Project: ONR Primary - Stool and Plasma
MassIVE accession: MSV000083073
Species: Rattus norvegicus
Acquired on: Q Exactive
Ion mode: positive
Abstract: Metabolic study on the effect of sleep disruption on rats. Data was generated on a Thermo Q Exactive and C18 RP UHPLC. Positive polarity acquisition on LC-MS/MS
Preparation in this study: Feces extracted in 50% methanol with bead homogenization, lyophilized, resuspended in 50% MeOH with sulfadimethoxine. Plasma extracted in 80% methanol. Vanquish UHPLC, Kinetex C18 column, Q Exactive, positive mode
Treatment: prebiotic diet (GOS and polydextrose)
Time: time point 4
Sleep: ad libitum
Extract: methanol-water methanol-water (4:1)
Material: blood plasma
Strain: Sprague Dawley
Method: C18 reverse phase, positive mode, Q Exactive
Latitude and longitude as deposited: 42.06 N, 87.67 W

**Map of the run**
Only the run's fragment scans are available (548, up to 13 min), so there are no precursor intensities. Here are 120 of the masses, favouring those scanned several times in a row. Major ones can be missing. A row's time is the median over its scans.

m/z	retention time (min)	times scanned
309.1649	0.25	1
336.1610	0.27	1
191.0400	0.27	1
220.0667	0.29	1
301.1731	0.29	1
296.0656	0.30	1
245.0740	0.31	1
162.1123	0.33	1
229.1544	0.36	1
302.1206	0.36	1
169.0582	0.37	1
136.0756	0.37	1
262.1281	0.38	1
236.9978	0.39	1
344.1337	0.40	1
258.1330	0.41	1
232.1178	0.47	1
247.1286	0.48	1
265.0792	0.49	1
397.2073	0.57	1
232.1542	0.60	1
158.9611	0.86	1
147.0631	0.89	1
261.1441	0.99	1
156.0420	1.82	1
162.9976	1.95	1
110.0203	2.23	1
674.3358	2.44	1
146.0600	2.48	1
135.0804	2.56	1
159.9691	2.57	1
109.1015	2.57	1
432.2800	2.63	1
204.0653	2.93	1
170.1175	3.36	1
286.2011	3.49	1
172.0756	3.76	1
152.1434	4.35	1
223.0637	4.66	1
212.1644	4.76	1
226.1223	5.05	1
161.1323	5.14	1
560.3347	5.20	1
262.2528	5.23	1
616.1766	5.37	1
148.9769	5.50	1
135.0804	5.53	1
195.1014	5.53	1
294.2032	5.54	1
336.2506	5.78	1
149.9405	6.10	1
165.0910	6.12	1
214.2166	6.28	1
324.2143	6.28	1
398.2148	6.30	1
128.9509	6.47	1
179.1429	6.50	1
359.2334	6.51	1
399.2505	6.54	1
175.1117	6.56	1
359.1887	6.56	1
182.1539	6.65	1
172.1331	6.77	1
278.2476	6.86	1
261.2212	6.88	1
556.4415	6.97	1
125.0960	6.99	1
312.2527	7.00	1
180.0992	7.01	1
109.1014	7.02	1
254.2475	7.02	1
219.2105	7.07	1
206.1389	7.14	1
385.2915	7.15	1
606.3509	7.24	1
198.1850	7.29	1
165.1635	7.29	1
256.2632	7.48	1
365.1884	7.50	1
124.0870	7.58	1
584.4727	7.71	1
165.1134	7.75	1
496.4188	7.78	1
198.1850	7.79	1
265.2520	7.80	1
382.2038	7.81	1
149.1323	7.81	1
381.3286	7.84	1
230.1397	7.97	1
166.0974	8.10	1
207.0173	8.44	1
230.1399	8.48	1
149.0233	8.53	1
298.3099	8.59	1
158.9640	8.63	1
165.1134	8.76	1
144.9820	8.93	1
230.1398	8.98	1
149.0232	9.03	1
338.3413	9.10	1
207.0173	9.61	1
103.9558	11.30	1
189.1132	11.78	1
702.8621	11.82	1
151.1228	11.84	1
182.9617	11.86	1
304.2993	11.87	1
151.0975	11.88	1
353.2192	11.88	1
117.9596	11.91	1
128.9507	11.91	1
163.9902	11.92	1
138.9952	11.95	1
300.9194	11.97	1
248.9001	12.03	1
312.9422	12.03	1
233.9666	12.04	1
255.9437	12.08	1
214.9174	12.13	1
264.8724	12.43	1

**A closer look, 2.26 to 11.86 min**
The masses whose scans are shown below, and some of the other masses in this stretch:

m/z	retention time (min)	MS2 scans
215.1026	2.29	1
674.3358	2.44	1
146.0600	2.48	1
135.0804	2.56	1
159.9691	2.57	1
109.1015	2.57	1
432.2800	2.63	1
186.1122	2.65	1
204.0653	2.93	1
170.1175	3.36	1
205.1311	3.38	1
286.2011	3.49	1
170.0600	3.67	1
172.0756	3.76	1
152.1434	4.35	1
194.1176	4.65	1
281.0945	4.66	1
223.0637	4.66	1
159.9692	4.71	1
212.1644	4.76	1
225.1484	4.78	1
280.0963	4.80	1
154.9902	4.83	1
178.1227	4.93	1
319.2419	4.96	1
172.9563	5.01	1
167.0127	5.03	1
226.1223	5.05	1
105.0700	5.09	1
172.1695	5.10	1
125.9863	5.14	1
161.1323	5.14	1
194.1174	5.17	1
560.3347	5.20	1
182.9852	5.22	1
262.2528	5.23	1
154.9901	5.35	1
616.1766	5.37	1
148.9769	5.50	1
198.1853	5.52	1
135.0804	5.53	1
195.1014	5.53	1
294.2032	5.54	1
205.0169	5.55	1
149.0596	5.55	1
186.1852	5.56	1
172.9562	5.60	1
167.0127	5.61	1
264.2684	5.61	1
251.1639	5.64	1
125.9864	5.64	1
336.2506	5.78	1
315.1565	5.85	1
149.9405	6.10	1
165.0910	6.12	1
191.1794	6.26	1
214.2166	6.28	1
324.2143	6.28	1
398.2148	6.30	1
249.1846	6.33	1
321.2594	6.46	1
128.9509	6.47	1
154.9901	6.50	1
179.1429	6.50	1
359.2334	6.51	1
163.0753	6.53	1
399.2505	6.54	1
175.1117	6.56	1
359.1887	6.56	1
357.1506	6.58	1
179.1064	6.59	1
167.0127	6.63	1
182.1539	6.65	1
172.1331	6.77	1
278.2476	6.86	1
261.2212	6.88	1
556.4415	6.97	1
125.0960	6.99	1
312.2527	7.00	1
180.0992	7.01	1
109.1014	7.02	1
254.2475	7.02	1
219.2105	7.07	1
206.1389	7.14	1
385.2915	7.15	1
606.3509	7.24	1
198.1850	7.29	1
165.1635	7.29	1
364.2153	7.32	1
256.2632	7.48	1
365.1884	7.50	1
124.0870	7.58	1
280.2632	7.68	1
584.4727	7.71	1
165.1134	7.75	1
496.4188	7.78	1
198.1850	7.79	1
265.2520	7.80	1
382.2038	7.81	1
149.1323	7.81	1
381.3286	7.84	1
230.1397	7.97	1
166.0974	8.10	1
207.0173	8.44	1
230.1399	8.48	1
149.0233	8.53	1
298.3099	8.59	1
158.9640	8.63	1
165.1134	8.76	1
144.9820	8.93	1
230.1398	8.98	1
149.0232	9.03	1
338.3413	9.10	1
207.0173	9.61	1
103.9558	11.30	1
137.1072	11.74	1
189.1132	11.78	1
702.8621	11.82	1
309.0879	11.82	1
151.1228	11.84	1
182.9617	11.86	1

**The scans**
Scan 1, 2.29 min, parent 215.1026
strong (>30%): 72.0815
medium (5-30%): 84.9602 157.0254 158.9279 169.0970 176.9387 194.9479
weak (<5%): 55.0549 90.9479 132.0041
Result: Neutral losses: CH2O2 to 169.0970. Best ion formula, uncertain: C9H15N2O4+. The call may need more than this one scan. Estimated probability 0.63.
Chance of each structure for C9H14N2O4 [M+H]+:
  CC(C)C(NC(=O)C=CC(N)=O)C(=O)O (in silico): 0.08
  CC(C)C(N=C(N)C=CC(=O)O)C(=O)O: 0.04
  other: 0.88

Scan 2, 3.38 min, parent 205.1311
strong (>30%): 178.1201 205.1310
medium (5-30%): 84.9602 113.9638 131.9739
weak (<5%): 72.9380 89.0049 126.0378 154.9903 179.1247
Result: Neutral losses: HCN to 178.1201. Best ion formula, uncertain: C10H18N2NaO+. Estimated probability 0.79.

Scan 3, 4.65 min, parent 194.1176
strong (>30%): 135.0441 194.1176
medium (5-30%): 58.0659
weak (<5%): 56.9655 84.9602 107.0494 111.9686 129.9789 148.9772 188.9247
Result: Neutral losses: C3H9N to 135.0441. Composition C11H16NO2+; not identified further. A better scan would help confirm this. Estimated probability 0.98.

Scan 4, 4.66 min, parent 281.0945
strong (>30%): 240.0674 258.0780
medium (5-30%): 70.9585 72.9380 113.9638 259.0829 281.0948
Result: Probably not a sample metabolite as such: iron adduct ion, FeC12H21N2O2+. Estimated probability 0.65.

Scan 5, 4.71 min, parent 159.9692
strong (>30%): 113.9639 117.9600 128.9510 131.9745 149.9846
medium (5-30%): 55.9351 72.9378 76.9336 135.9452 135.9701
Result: Reads as inorganic or metal-containing ion. Estimated probability 0.80.

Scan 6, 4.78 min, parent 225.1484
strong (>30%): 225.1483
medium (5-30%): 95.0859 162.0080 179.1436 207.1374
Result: Neutral losses: H2O to 207.1374, CH2O2 to 179.1436. Fragment formulas: 207.1374 C13H19O2+, 179.1436 C12H19O+. Ion C13H21O3+, likely [M+H]+ of C13H20O3; structure open. Estimated probability 0.79.
Chance of each structure for C13H20O3 [M+H]+:
  3-ethyl-5-hydroxyadamantane-1-carboxylic acid, CCC12CC3CC(O)(C1)CC(C(=O)O)(C3)C2: 0.23
  3-hydroxy-5,7-dimethyladamantane-1-carboxylic acid, CC12CC3(C)CC(O)(C1)CC(C(=O)O)(C2)C3: 0.13
  3-hydroxy-4,5-dimethyladamantane-1-carboxylic acid, CC1C2(C)CC3CC(C(=O)O)(C2)CC1(O)C3: 0.04
  other: 0.60

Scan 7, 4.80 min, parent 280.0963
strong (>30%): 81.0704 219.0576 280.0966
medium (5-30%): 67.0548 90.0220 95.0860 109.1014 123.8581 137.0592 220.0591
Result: Best ion formula, uncertain: C18H16OP+. The selected precursor is its M+1 isotope peak.

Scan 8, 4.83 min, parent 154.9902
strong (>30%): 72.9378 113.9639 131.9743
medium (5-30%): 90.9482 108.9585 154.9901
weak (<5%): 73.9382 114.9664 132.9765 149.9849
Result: Reads as inorganic or metal-containing ion. Estimated probability 0.80.

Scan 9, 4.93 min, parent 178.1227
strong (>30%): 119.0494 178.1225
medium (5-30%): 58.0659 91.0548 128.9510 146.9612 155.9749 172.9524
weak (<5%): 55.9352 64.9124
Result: Neutral losses: C3H9N to 119.0494. Fragment formulas: 119.0494 C8H7O+, 91.0548 C7H7+, 58.0659 C3H8N+. Ion C11H16NO+, likely [M]+ of C11H16NO; structure open. Estimated probability 0.86.
Chance of each structure for C11H16NO [M]+:
  (2-formylphenyl)methyl-trimethylazanium, C[N+](C)(C)Cc1ccccc1C=O: 0.35
  trimethyl(phenacyl)azanium, C[N+](C)(C)CC(=O)c1ccccc1: 0.14
  (3-formylphenyl)methyl-trimethylazanium, C[N+](C)(C)Cc1cccc(C=O)c1: 0.12
  (4-formylphenyl)methyl-trimethylazanium, C[N+](C)(C)Cc1ccc(C=O)cc1: 0.10
  other: 0.29

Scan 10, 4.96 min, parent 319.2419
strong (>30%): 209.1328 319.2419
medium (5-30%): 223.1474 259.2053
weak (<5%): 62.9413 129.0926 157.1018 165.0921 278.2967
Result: Best ion formula, uncertain: C24H31+. A better scan would help confirm this. Estimated probability 0.82.

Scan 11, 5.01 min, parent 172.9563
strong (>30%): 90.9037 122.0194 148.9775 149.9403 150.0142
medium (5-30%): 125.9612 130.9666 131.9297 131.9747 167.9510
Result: Reads as inorganic or metal-containing ion. Estimated probability 0.80.

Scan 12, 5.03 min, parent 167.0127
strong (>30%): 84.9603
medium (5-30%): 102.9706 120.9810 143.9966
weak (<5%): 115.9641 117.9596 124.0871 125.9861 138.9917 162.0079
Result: Reads as inorganic or metal-containing ion. Estimated probability 0.80.

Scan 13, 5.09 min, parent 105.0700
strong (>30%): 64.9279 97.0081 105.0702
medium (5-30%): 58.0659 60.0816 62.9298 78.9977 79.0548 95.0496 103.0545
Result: Composition C8H9+; not identified further. Some main peaks are unassigned, so the spectrum may be mixed.

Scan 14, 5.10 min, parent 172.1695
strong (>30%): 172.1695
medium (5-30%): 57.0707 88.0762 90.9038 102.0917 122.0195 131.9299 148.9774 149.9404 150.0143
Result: Peaks explained: 102.0917 C5H12NO+, 88.0762 C4H10NO+, 57.0707 C4H9+. Ion C10H22NO+, likely [M+H]+ of C10H21NO; structure open.

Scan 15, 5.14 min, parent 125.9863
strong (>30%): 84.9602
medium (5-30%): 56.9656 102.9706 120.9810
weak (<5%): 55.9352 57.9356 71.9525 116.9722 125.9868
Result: Probably not a sample metabolite as such: calcium adduct ion, CaC3H4NO2+. Estimated probability 0.65.

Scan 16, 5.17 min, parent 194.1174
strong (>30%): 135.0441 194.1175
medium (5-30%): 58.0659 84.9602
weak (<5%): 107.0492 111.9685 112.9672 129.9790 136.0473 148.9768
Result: Neutral losses: C3H9N to 135.0441. Composition C11H16NO2+; not identified further. A better scan would help confirm this. Estimated probability 0.97.
Chance of each structure for C11H16NO2 [M]+:
  (4-carboxyphenyl)methyl-trimethylazanium, C[N+](C)(C)Cc1ccc(C(=O)O)cc1: 0.47
  other: 0.53

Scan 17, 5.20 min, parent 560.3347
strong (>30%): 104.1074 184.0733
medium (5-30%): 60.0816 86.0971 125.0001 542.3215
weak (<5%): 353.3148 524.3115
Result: Peaks explained: 184.0733 C5H15NO4P+, 104.1074 C5H14NO+. Ion C28H51NO8P+, likely [M+H]+ of C28H50NO8P; structure open. Estimated probability 0.98. Class: Glycerophospholipids.

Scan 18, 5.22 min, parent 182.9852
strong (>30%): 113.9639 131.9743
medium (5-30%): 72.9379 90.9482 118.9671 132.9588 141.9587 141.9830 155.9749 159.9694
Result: Reads as inorganic or metal-containing ion. Estimated probability 0.80.

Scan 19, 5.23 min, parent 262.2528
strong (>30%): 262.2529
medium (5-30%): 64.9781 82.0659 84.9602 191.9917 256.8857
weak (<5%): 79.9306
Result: Best ion formula, uncertain: C18H32N+. A better scan would help confirm this.

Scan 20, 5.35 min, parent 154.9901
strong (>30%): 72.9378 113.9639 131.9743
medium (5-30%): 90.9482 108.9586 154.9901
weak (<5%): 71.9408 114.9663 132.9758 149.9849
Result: Reads as inorganic or metal-containing ion. Estimated probability 0.80.

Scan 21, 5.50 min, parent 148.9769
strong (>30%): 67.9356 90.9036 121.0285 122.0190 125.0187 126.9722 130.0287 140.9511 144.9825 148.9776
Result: Reads as inorganic or metal-containing ion. A better scan would help confirm this. Estimated probability 0.78.

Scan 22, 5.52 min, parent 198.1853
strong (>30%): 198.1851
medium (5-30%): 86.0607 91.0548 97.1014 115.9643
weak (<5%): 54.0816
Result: Assigned product ions: 97.1014 C7H13+, 91.0548 C7H7+, 86.0607 C4H8NO+. Ion C12H24NO+, likely [M+H]+ of C12H23NO; structure open. Estimated probability 0.86.
Chance of each structure for C12H23NO [M+H]+:
  Azacyclotridecan-2-one, O=C1CCCCCCCCCCCN1: 0.27
  4-(2,2,3-trimethylcyclopentyl)butanamide, CC1CCC(CCCC(N)=O)C1(C)C: 0.07
  N-octylbut-2-enamide, CC=CC(=O)NCCCCCCCC: 0.06
  other: 0.60

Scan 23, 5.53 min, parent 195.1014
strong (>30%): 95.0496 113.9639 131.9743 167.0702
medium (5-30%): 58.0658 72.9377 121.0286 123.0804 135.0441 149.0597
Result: Neutral losses: C2H4 to 167.0702, C2H6O to 149.0597. Fragment formulas: 167.0702 C9H11O3+, 149.0597 C9H9O2+, 95.0496 C6H7O+. Ion C11H15O3+, likely [M+H]+ of C11H14O3; structure open. Estimated probability 0.81. Class: Benzene and substituted derivatives.
Chance of each structure for C11H14O3 [M+H]+:
  Ethyl 4-ethoxybenzoate, CCOC(=O)c1ccc(OCC)cc1: 0.44
  other: 0.56

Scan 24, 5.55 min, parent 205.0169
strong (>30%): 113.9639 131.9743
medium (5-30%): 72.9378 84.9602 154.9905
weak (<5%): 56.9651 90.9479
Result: Reads as inorganic or metal-containing ion. Estimated probability 0.80.

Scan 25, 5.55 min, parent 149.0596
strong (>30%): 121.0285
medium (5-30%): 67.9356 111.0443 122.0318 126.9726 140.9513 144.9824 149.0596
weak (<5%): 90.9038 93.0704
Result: Neutral losses: C2H4 to 121.0285. Fragments: 121.0285 C7H5O2+, 111.0443 C6H7O2+. Best ion formula, uncertain: C9H9O2+. Estimated probability 0.71.
Chance of each structure for C9H10O3 [M+H-H2O]+:
  4-ethoxybenzoic acid, CCOc1ccc(C(=O)O)cc1: 0.24
  other: 0.76

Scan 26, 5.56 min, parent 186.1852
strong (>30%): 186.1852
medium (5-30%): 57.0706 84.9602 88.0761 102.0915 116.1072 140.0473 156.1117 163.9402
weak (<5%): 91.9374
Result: Ion C11H24NO+, likely [M+H]+ of C11H23NO; structure open. A better scan would help confirm this. Estimated probability 0.92.

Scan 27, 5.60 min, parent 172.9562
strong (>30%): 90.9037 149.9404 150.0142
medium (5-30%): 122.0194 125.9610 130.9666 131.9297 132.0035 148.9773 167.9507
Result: Reads as inorganic or metal-containing ion. Estimated probability 0.80.

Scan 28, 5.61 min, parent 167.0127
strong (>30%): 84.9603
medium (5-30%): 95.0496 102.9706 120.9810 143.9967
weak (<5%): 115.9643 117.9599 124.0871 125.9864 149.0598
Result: Reads as inorganic or metal-containing ion. Estimated probability 0.80.

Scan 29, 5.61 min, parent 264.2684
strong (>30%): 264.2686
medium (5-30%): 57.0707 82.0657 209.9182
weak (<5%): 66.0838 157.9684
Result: Assigned ions: 82.0657 C5H8N+, 57.0707 C4H9+. Ion C18H34N+, likely [M+H]+ of C18H33N; structure open. Estimated probability 0.75.

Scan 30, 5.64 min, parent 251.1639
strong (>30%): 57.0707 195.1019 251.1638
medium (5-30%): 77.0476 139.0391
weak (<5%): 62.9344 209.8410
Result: Neutral losses: C4H8 to 195.1019. Fragments: 195.1019 C11H15O3+, 57.0707 C4H9+. Likely 3,5-Di-Tert-Butyl-4-Hydroxybenzoic Acid, CC(C)(C)c1cc(C(=O)O)cc(C(C)(C)C)c1O (C15H22O3, [M+H]+). Estimated probability 0.70. Class: Benzene and substituted derivatives.
Chance of each structure for C15H22O3 [M+H]+:
  3,5-Di-Tert-Butyl-4-Hydroxybenzoic Acid, CC(C)(C)c1cc(C(=O)O)cc(C(C)(C)C)c1O: 0.70
  other: 0.30

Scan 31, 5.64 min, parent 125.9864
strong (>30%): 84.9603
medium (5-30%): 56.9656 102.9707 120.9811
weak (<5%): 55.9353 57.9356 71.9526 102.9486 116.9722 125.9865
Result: Probably not a sample metabolite as such: calcium adduct ion, CaC3H4NO2+. Estimated probability 0.65.

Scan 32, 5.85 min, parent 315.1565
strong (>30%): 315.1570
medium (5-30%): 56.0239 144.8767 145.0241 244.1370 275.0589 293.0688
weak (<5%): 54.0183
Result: Best ion formula, uncertain: C17H24NaO4+. This ion alone may not settle the call.

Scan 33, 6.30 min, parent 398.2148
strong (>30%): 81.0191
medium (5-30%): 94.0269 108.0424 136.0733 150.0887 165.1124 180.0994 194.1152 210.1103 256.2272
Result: By mass alone: 165.1124 C7H17O4+. Ranked ion formulas (unconfirmed): C18H33NNaO7+, score 0.13. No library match.

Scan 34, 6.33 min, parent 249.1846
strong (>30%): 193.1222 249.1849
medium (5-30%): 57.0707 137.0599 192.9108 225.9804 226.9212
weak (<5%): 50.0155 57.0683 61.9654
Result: Neutral losses: C4H8 to 193.1222. Assigned product ions: 193.1222 C12H17O2+, 57.0707 C4H9+. Likely 3',5'-Bis(tert-butyl)-4'-hydroxyacetophenone, CC(=O)c1cc(C(C)(C)C)c(O)c(C(C)(C)C)c1 (C16H24O2, [M+H]+). Estimated probability 0.72.
Chance of each structure for C16H24O2 [M+H]+:
  3',5'-Bis(tert-butyl)-4'-hydroxyacetophenone, CC(=O)c1cc(C(C)(C)C)c(O)c(C(C)(C)C)c1: 0.72
  1-(3,5-ditert-butyl-2-hydroxyphenyl)ethanone, CC(=O)c1cc(C(C)(C)C)cc(C(C)(C)C)c1O: 0.03
  7-tert-butyl-2,2,8-trimethyl-3,4-dihydrochromen-6-ol, Cc1c2c(cc(O)c1C(C)(C)C)CCC(C)(C)O2: 0.03
  other: 0.22

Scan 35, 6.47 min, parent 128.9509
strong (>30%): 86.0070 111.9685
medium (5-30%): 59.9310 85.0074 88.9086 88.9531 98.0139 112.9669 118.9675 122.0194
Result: Reads as inorganic or metal-containing ion. Estimated probability 0.80.

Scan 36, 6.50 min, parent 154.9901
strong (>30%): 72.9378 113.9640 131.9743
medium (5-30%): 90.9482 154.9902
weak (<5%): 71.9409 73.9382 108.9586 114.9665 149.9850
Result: Reads as inorganic or metal-containing ion. Estimated probability 0.80.

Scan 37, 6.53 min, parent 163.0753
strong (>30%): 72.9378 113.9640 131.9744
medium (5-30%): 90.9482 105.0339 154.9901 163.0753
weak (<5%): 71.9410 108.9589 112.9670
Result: Composition C10H11O2+; not identified further. Some main peaks are unassigned, so the spectrum may be mixed.

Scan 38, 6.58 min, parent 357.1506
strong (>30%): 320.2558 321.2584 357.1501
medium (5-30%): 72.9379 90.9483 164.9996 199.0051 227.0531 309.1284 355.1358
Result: Probably not a sample metabolite as such: iron adduct ion, FeC12H33N2O4S+. Estimated probability 0.75.

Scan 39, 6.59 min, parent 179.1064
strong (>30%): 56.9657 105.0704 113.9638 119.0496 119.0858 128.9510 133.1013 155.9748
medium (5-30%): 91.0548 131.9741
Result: Neutral losses: CH2O2 to 133.1013, C2H4O2 to 119.0858. Fragments: 119.0858 C9H11+, 119.0496 C8H7O+, 105.0704 C8H9+. Ion C11H15O2+, likely [M+H]+ of C11H14O2; structure open. Estimated probability 0.76.
Chance of each structure for C11H14O2 [M+H]+:
  3-(4-ethylphenyl)propanoic Acid, CCc1ccc(CCC(=O)O)cc1: 0.06
  2-Phenylpropyl Acetate, CC(=O)OCC(C)c1ccccc1: 0.05
  other: 0.89

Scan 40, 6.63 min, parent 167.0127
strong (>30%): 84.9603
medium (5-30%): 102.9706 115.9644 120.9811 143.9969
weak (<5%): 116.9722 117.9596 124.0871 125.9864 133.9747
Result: Reads as inorganic or metal-containing ion. Estimated probability 0.80.

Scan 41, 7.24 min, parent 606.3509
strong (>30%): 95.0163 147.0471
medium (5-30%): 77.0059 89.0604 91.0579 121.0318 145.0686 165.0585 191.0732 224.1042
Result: By mass alone: 89.0604 C4H9O2+. No confident formula. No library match.

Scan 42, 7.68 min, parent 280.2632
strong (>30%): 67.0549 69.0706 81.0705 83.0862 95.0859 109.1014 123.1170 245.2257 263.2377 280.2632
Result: Neutral losses: NH3 to 263.2377, H2O + NH3 to 245.2257. Assigned product ions: 95.0859 C7H11+, 81.0705 C6H9+. Tentatively the lipid FA 18:2 amide (C18H33NO, [M+H]+). Estimated probability 0.59.

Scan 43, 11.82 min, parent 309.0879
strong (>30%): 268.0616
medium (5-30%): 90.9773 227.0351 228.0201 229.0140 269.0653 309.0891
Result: Ranked ion formulas (unconfirmed): C14H14FN2O5+, score 0.14. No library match.

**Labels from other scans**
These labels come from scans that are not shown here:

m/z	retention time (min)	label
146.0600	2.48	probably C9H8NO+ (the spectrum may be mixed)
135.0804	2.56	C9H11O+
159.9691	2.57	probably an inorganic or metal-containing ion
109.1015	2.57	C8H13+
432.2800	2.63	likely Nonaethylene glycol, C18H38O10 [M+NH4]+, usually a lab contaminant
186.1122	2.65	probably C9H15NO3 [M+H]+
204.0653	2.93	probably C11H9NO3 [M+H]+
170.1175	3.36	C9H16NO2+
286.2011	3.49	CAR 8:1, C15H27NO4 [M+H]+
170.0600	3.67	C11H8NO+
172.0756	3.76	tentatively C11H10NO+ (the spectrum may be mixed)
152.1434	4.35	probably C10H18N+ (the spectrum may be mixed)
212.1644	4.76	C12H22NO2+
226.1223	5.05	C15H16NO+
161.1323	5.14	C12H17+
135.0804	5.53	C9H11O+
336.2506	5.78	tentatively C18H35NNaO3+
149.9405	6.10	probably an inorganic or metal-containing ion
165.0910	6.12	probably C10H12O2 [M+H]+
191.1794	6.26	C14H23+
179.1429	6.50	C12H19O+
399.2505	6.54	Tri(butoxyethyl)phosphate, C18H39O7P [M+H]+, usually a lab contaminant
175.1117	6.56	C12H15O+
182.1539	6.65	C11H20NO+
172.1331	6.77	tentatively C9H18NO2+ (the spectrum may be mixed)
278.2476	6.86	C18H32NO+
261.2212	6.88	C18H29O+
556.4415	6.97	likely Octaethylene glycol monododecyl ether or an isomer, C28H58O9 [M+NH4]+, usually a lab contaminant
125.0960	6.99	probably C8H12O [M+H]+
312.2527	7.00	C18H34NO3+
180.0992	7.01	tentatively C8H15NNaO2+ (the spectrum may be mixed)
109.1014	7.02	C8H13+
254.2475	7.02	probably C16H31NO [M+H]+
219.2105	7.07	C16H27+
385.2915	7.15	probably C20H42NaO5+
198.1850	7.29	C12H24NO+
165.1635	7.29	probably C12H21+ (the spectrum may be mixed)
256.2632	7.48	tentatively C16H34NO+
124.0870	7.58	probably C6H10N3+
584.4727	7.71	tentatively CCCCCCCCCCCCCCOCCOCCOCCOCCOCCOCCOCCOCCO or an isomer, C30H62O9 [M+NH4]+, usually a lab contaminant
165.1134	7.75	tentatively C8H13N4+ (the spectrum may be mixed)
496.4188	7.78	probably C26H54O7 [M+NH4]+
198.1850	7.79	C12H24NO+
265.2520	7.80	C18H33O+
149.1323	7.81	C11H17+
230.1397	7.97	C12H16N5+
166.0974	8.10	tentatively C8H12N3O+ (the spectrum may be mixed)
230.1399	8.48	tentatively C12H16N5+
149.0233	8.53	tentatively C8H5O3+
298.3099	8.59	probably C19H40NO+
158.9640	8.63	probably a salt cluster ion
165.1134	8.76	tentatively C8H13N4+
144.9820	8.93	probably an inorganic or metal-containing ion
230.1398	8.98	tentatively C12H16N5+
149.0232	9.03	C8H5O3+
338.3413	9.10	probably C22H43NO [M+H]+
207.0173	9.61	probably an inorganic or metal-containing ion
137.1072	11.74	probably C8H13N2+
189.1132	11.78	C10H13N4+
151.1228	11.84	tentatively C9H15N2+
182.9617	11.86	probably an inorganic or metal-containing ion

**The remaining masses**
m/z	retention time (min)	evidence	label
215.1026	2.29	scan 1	tentatively C9H15N2O4+
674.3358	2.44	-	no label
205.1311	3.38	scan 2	tentatively C10H18N2NaO+
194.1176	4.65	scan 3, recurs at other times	probably C11H16NO2+ (perhaps background, or a peak's tail)
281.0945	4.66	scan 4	probably an iron adduct ion
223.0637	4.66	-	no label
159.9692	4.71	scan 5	probably an inorganic or metal-containing ion
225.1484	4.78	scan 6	probably C13H20O3 [M+H]+
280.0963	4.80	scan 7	perhaps an isotope peak of C18H16OP+
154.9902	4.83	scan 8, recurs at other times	probably an inorganic or metal-containing ion (perhaps background, or a peak's tail)
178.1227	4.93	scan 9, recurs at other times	probably C11H16NO [M]+ (perhaps background, or a peak's tail)
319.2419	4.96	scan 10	tentatively C24H31+
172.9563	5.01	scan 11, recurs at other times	probably an inorganic or metal-containing ion (perhaps background, or a peak's tail)
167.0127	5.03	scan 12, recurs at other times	probably an inorganic or metal-containing ion (perhaps background, or a peak's tail)
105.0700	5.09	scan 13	probably C8H9+ (the spectrum may be mixed)
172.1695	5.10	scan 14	probably C10H21NO [M+H]+
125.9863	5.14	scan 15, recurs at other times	probably a calcium adduct ion (perhaps background, or a peak's tail)
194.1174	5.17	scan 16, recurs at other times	probably C11H16NO2+ (perhaps background, or a peak's tail)
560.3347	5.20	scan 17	probably C28H50NO8P [M+H]+
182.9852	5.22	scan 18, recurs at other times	probably an inorganic or metal-containing ion (perhaps background, or a peak's tail)
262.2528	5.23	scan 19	tentatively C18H32N+
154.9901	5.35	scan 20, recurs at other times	probably an inorganic or metal-containing ion (perhaps background, or a peak's tail)
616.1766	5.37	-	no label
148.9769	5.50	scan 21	probably an inorganic or metal-containing ion
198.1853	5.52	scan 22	probably C12H23NO [M+H]+
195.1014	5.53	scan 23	probably C11H14O3 [M+H]+
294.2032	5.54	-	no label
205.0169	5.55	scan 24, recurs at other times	probably an inorganic or metal-containing ion (perhaps background, or a peak's tail)
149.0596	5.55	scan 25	tentatively C9H9O2+
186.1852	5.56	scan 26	probably C11H23NO [M+H]+
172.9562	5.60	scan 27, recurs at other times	probably an inorganic or metal-containing ion (perhaps background, or a peak's tail)
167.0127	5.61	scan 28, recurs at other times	probably an inorganic or metal-containing ion (perhaps background, or a peak's tail)
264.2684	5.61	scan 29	probably C18H33N [M+H]+
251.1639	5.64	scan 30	likely 3,5-Di-Tert-Butyl-4-Hydroxybenzoic Acid, C15H22O3 [M+H]+, usually a lab contaminant
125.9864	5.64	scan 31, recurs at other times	probably a calcium adduct ion (perhaps background, or a peak's tail)
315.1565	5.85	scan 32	tentatively C17H24NaO4+
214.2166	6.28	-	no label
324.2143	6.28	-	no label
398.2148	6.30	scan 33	no label
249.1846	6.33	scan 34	likely 3',5'-Bis(tert-butyl)-4'-hydroxyacetophenone, C16H24O2 [M+H]+, usually a lab contaminant
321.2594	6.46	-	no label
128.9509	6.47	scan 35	probably an inorganic or metal-containing ion
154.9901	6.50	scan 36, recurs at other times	probably an inorganic or metal-containing ion (perhaps background, or a peak's tail)
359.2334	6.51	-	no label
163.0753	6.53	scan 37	probably C10H11O2+ (the spectrum may be mixed)
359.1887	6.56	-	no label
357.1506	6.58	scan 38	probably an iron adduct ion
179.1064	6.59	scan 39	probably C11H14O2 [M+H]+
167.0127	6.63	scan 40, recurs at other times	probably an inorganic or metal-containing ion (perhaps background, or a peak's tail)
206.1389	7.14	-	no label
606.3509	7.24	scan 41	no label
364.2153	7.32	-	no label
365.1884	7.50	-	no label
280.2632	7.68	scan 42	tentatively FA 18:2 amide, C18H33NO [M+H]+
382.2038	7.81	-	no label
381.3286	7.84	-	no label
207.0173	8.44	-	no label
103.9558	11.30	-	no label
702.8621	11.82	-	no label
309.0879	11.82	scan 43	no label